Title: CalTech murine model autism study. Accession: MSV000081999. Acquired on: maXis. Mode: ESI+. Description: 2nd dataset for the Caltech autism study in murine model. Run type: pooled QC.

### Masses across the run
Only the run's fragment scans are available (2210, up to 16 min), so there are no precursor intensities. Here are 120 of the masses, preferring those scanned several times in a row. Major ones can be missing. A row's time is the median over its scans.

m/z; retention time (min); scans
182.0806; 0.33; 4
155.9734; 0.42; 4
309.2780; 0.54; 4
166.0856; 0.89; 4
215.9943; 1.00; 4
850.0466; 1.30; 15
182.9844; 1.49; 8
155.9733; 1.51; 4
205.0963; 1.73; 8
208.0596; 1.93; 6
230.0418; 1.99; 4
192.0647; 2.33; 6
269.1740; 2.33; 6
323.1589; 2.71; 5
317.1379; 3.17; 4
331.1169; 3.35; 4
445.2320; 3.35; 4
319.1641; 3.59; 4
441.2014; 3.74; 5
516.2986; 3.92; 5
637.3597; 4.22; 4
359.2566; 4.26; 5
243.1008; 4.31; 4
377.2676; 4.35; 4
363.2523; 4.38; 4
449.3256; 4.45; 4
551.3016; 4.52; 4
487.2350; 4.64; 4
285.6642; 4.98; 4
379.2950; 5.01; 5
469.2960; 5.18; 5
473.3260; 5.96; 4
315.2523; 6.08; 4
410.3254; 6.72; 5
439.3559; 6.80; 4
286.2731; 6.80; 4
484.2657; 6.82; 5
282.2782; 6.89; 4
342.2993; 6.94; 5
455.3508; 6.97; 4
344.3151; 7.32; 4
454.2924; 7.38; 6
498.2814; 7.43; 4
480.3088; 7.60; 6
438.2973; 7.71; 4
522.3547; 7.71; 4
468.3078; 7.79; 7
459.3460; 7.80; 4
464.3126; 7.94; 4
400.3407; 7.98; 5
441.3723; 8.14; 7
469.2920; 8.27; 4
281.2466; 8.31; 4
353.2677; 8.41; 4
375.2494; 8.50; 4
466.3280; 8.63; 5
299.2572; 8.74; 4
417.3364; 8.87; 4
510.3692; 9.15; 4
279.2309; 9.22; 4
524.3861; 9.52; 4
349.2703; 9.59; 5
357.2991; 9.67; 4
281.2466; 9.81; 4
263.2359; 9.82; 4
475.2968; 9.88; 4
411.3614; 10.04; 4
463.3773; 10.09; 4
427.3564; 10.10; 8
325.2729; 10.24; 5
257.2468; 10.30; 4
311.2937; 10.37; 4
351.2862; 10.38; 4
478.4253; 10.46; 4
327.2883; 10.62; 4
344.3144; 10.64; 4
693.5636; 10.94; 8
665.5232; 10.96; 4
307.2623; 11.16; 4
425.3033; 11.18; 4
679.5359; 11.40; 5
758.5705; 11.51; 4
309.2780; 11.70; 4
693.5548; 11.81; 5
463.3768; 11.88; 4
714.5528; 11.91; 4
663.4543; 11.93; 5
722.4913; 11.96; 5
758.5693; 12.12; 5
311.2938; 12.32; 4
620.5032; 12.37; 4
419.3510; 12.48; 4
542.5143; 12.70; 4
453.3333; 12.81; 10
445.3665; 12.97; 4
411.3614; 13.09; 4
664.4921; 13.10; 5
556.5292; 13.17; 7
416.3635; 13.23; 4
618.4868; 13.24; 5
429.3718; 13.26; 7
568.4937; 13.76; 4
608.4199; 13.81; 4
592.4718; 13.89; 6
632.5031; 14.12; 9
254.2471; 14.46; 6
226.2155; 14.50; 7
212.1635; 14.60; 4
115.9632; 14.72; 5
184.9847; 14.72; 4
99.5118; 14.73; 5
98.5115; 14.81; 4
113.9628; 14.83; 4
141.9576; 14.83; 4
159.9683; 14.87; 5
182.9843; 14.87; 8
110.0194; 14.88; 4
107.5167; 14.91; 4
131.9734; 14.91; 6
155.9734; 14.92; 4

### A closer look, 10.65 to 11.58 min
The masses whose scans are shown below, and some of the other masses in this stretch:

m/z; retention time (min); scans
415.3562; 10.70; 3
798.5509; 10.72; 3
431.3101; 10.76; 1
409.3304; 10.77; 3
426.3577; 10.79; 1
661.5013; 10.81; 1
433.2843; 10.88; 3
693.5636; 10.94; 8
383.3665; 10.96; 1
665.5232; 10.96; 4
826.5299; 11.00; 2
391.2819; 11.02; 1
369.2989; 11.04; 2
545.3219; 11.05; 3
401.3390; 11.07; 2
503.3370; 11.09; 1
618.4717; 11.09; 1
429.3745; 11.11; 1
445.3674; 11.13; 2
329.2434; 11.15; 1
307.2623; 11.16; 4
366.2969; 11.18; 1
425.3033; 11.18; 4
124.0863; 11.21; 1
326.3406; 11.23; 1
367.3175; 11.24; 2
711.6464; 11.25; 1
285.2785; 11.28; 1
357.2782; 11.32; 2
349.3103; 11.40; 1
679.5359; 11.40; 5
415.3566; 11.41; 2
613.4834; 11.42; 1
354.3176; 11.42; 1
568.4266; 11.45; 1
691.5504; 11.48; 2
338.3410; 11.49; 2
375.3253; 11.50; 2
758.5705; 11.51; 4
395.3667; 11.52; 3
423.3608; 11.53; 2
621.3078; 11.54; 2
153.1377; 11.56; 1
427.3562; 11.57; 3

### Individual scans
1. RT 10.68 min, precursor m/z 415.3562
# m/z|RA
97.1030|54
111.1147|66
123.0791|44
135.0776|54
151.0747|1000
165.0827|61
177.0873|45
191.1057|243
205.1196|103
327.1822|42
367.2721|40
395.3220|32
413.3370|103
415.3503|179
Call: Tentative composition C28H47O2+. This scan alone may not settle the call. Confidence 0.85.
Fragment ions:
  415.3503: C28H47O2+ (precursor)
  191.1057: C12H15O2+
  151.0747: C9H11O2+
  123.0791: C8H11O+
Ranked candidates for C28H46O2 [M+H]+:
  0.09 CC(=CCCC(C)CCCC1(C)CCc2cc(O)c(C)c(C)c2O1)CCCC(C)C
  0.09 CC(C)=CCCC(C)CCCC(C)CCCC1(C)CCc2cc(O)c(C)c(C)c2O1
  0.08 CC(=CCCC1(C)CCc2cc(O)c(C)c(C)c2O1)CCCC(C)CCCC(C)C
  0.07 CC(C)=CCCC(C)CCCC(C)CCCC1(C)CCc2c(C)c(O)cc(C)c2O1
  0.05 CC(=CCCC1(C)CCc2c(C)c(O)cc(C)c2O1)CCCC(C)CCCC(C)C
  0.62 other

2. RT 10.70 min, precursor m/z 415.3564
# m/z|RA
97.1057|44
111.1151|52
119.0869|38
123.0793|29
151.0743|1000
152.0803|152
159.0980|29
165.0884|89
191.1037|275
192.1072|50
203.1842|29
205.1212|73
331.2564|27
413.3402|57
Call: Tentative composition C28H47O2+. This scan alone may not settle the call. Confidence 0.81.
Fragment ions:
  205.1212: C13H17O2+
  151.0743: C9H11O2+
Ranked candidates for C28H46O2 [M+H]+:
  0.10 CC(=CCCC(C)CCCC1(C)CCc2cc(O)c(C)c(C)c2O1)CCCC(C)C
  0.10 CC(C)=CCCC(C)CCCC(C)CCCC1(C)CCc2cc(O)c(C)c(C)c2O1
  0.08 CC(=CCCC1(C)CCc2cc(O)c(C)c(C)c2O1)CCCC(C)CCCC(C)C
  0.06 CC(C)=CCCC(C)CCCC(C)CCCC1(C)CCc2c(C)c(O)cc(C)c2O1
  0.05 CC(=CCCC1(C)CCc2c(C)c(O)cc(C)c2O1)CCCC(C)CCCC(C)C
  0.61 other

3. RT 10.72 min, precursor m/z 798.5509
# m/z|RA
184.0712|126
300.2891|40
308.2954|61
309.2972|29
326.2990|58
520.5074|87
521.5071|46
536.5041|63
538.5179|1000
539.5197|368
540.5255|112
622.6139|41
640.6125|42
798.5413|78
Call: Probably PI-Cer 34:0;O3, C40H80NO12P, as [M+H]+. Confidence 0.73.
Fragment ions:
  798.5413: C40H81NO12P+ (precursor)
  538.5179: C34H68NO3+
  536.5041: C34H66NO3+
  521.5071: C38H65+
  520.5074: C34H66NO2+
  300.2891: C18H38NO2+

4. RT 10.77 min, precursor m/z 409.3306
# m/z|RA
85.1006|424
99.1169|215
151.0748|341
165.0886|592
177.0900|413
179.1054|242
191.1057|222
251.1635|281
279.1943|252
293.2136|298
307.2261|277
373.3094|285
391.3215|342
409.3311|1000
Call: Tentative composition C25H45O4+. This scan alone may not settle the call. Confidence 0.70.
Fragment ions:
  409.3311: C25H45O4+ (precursor)
  373.3094: C25H41O2+ (2 H2O lost)
  307.2261: C19H31O3+
  279.1943: C17H27O3+
  251.1635: C15H23O3+
  191.1057: C12H15O2+
  179.1054: C11H15O2+
  177.0900: C11H13O2+
  151.0748: C9H11O2+
  99.1169: C7H15+
  85.1006: C6H13+

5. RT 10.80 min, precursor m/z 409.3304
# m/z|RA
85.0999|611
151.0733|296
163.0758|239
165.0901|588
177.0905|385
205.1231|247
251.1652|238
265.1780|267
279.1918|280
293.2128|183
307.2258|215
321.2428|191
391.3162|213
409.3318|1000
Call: Tentative composition C25H45O4+. This scan alone may not settle the call. Confidence 0.69.
Fragment ions:
  409.3318: C25H45O4+ (precursor)
  307.2258: C19H31O3+
  265.1780: C16H25O3+
  177.0905: C11H13O2+
  165.0901: C10H13O2+
  85.0999: C6H13+

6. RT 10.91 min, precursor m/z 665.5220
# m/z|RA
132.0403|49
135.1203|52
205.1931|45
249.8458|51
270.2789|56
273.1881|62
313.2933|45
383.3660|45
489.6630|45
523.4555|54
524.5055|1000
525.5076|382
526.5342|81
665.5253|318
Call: Ion C35H74N2O7P+, likely [M+H]+ of C35H73N2O7P; structure open. Confidence 0.92. Class: Organic phosphoric acids and derivatives. This scan alone may not settle the call.
Fragment ions:
  665.5253: C35H74N2O7P+ (precursor)
  523.4555: C28H64N2O4P+
  270.2789: C17H36NO+

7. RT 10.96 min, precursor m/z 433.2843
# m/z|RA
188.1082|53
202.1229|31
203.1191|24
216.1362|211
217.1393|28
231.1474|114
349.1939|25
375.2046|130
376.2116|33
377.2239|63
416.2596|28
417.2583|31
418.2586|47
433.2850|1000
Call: Tentative composition C28H37N2O2+. This scan alone may not settle the call.

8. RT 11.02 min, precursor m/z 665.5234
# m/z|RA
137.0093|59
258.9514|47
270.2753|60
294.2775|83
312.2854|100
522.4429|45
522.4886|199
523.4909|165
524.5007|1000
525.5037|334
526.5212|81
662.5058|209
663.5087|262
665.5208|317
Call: A weak lead: PE-Cer 33:0;O3, C35H73N2O7P, [M+H]+. Confidence 0.63.
Fragment ions:
  665.5208: C35H74N2O7P+ (precursor)
  524.5007: C33H66NO3+
  294.2775: C19H36NO+

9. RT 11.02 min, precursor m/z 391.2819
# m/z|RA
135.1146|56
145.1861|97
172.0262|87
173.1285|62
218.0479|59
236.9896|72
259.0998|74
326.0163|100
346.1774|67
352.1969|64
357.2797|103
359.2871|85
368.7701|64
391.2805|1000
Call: Tentative composition C22H40NaO4+. Another ion of the same compound would help confirm this.

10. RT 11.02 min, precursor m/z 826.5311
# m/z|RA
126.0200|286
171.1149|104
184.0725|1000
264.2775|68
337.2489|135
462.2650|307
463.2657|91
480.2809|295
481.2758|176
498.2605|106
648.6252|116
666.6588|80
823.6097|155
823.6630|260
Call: Tentative composition C46H78NNaO8P+. Confidence 0.76. Class: Glycerophospholipids. Another ion of the same compound would help confirm this.
Fragment ions:
  498.2605: C25H41NO7P+
  480.2809: C24H44NNaO5P+

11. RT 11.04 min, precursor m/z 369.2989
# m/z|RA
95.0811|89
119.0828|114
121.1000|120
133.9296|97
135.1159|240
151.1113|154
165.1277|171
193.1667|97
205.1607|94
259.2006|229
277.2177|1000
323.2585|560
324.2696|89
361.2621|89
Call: Ion C22H41O4+, likely [M+H]+ of C22H40O4; structure open. Some main peaks are unassigned, so the spectrum may be mixed.

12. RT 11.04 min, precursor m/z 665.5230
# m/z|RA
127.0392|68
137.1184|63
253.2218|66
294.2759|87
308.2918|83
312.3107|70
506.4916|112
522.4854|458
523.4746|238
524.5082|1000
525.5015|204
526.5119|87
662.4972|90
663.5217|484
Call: A weak lead: PE-Cer 33:0;O3, C35H73N2O7P, [M+H]+. This scan alone may not settle the call. Confidence 0.51.
Fragment ions:
  522.4854: C33H64NO3+
  506.4916: C33H64NO2+
  308.2918: C20H38NO+
  127.0392: C6H7O3+

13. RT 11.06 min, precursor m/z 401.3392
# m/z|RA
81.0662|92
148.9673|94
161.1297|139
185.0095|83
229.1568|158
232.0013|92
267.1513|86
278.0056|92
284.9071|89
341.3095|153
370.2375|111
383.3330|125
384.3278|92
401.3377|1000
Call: Tentative composition C27H45O2+.

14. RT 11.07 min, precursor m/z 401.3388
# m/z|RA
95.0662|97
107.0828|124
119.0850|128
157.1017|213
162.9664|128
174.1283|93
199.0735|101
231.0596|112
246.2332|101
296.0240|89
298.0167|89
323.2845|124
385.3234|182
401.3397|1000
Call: Tentative composition C27H45O2+. This scan alone may not settle the call.

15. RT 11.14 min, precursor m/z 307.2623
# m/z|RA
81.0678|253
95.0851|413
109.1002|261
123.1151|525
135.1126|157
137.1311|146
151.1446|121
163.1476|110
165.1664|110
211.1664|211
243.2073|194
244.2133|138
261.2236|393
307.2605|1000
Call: Composition C20H35O2+; not identified further.

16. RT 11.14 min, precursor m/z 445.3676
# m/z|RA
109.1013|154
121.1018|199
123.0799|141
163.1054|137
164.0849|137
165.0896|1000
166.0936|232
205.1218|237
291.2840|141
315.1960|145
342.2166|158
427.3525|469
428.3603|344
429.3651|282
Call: Tentative composition C29H49O3+.

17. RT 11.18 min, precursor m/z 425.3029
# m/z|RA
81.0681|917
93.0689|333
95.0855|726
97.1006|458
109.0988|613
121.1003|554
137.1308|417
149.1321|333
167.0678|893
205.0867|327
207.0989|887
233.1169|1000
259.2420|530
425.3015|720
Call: Tentative composition C28H41O3+. This scan alone may not settle the call. Some main peaks are unassigned, so the spectrum may be mixed.

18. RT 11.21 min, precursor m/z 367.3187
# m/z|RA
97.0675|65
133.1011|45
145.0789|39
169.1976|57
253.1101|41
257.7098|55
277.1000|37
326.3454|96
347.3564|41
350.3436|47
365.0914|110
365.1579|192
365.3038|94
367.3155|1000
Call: Tentative composition C21H44NaO3+. This scan alone may not settle the call.

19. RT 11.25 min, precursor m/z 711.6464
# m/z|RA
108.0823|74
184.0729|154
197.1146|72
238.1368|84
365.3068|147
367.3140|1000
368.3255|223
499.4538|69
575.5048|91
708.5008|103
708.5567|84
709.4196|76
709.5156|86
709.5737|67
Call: Tentative composition C42H88NaO6+. Another ion of the same compound would help confirm this. Some main peaks are unassigned, so the spectrum may be mixed.

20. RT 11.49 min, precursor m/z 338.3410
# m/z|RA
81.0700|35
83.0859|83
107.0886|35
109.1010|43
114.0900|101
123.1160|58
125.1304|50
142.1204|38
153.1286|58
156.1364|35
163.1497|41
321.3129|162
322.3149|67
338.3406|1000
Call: Probably FA 22:1 amide, C22H43NO, as [M+H]+.

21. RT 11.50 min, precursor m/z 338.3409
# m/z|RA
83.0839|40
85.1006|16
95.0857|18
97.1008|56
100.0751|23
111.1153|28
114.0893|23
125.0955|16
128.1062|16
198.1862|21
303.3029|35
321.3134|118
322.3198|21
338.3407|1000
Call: Ion C22H44NO+, likely [M+H]+ of C22H43NO; structure open. Confidence 0.97. Class: Fatty Acyls.
Fragment ions:
  338.3407: C22H44NO+ (precursor)
  321.3134: C22H41O+ (NH3 lost)
  303.3029: C22H39+ (H2O + NH3 lost)
  128.1062: C7H14NO+
  125.0955: C8H13O+
  111.1153: C8H15+
  100.0751: C5H10NO+
  97.1008: C7H13+
  95.0857: C7H11+
  85.1006: C6H13+

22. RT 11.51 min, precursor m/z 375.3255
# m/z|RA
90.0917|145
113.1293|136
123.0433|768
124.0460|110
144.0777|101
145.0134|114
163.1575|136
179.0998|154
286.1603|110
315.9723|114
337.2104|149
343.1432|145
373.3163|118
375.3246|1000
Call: Tentative composition C25H43O2+. This scan alone may not settle the call.

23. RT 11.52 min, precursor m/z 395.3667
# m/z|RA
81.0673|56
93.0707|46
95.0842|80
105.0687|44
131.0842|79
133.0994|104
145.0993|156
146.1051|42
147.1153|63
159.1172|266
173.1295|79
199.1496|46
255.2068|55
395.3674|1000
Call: Tentative composition C29H47+. This scan alone may not settle the call.

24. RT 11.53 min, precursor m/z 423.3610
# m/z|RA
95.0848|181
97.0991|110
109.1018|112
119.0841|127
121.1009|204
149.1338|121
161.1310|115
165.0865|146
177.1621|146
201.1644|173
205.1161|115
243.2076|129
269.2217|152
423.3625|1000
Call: Composition C30H47O+; not identified further.

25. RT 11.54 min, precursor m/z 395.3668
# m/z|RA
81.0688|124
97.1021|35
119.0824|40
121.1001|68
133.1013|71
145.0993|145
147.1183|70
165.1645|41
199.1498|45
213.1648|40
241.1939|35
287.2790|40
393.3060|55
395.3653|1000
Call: Tentative composition C29H47+. This scan alone may not settle the call.

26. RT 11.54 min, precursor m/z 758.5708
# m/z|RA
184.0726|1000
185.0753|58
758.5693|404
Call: Probably PC 34:2, C42H80NO8P, as [M+H]+. This scan alone may not settle the call. Confidence 0.85.
Fragment ions:
  758.5693: C42H81NO8P+ (precursor)
  184.0726: C5H15NO4P+

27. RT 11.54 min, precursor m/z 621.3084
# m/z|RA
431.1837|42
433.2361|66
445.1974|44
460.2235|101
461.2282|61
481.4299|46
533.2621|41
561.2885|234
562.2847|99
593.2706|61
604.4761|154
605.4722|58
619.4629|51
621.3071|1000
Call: Tentative composition C37H41N4O5+. This scan alone may not settle the call.

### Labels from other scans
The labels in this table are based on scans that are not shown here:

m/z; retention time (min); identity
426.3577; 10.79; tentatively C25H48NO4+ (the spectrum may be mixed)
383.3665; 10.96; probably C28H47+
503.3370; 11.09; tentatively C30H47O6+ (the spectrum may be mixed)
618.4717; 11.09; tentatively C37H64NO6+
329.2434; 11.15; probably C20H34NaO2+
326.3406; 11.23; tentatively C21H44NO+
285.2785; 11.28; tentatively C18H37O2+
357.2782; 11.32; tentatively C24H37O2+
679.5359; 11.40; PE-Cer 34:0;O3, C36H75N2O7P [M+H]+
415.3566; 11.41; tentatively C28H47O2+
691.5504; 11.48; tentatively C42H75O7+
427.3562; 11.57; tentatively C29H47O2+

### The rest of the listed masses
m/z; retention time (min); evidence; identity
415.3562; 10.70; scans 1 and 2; tentatively C28H47O2+
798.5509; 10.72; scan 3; likely PI-Cer 34:0;O3, C40H80NO12P [M+H]+
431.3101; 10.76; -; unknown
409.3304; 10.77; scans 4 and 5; tentatively C25H45O4+
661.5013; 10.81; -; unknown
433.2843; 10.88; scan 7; tentatively C28H37N2O2+
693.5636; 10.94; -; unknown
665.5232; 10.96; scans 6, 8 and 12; tentatively PE-Cer 33:0;O3, C35H73N2O7P [M+H]+
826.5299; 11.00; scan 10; tentatively C46H78NNaO8P+
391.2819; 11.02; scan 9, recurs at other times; tentatively C22H40NaO4+ (perhaps background, or a peak's tail)
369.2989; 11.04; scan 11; probably C22H40O4 [M+H]+ (the spectrum may be mixed)
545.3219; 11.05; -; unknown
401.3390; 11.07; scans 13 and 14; tentatively C27H45O2+
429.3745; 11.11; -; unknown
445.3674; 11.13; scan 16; tentatively C29H49O3+
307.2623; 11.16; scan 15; probably C20H35O2+
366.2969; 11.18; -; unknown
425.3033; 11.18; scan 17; tentatively C28H41O3+ (the spectrum may be mixed)
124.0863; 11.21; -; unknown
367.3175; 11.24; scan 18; tentatively C21H44NaO3+
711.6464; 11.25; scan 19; tentatively C42H88NaO6+ (the spectrum may be mixed)
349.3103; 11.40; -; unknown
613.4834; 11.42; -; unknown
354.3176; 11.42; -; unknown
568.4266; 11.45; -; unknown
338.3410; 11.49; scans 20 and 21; likely FA 22:1 amide, C22H43NO [M+H]+, usually a lab contaminant
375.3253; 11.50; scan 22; tentatively C25H43O2+
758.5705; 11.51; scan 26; likely PC 34:2, C42H80NO8P [M+H]+
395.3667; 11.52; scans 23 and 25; tentatively C29H47+
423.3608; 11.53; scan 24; probably C30H47O+
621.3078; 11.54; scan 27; tentatively C37H41N4O5+
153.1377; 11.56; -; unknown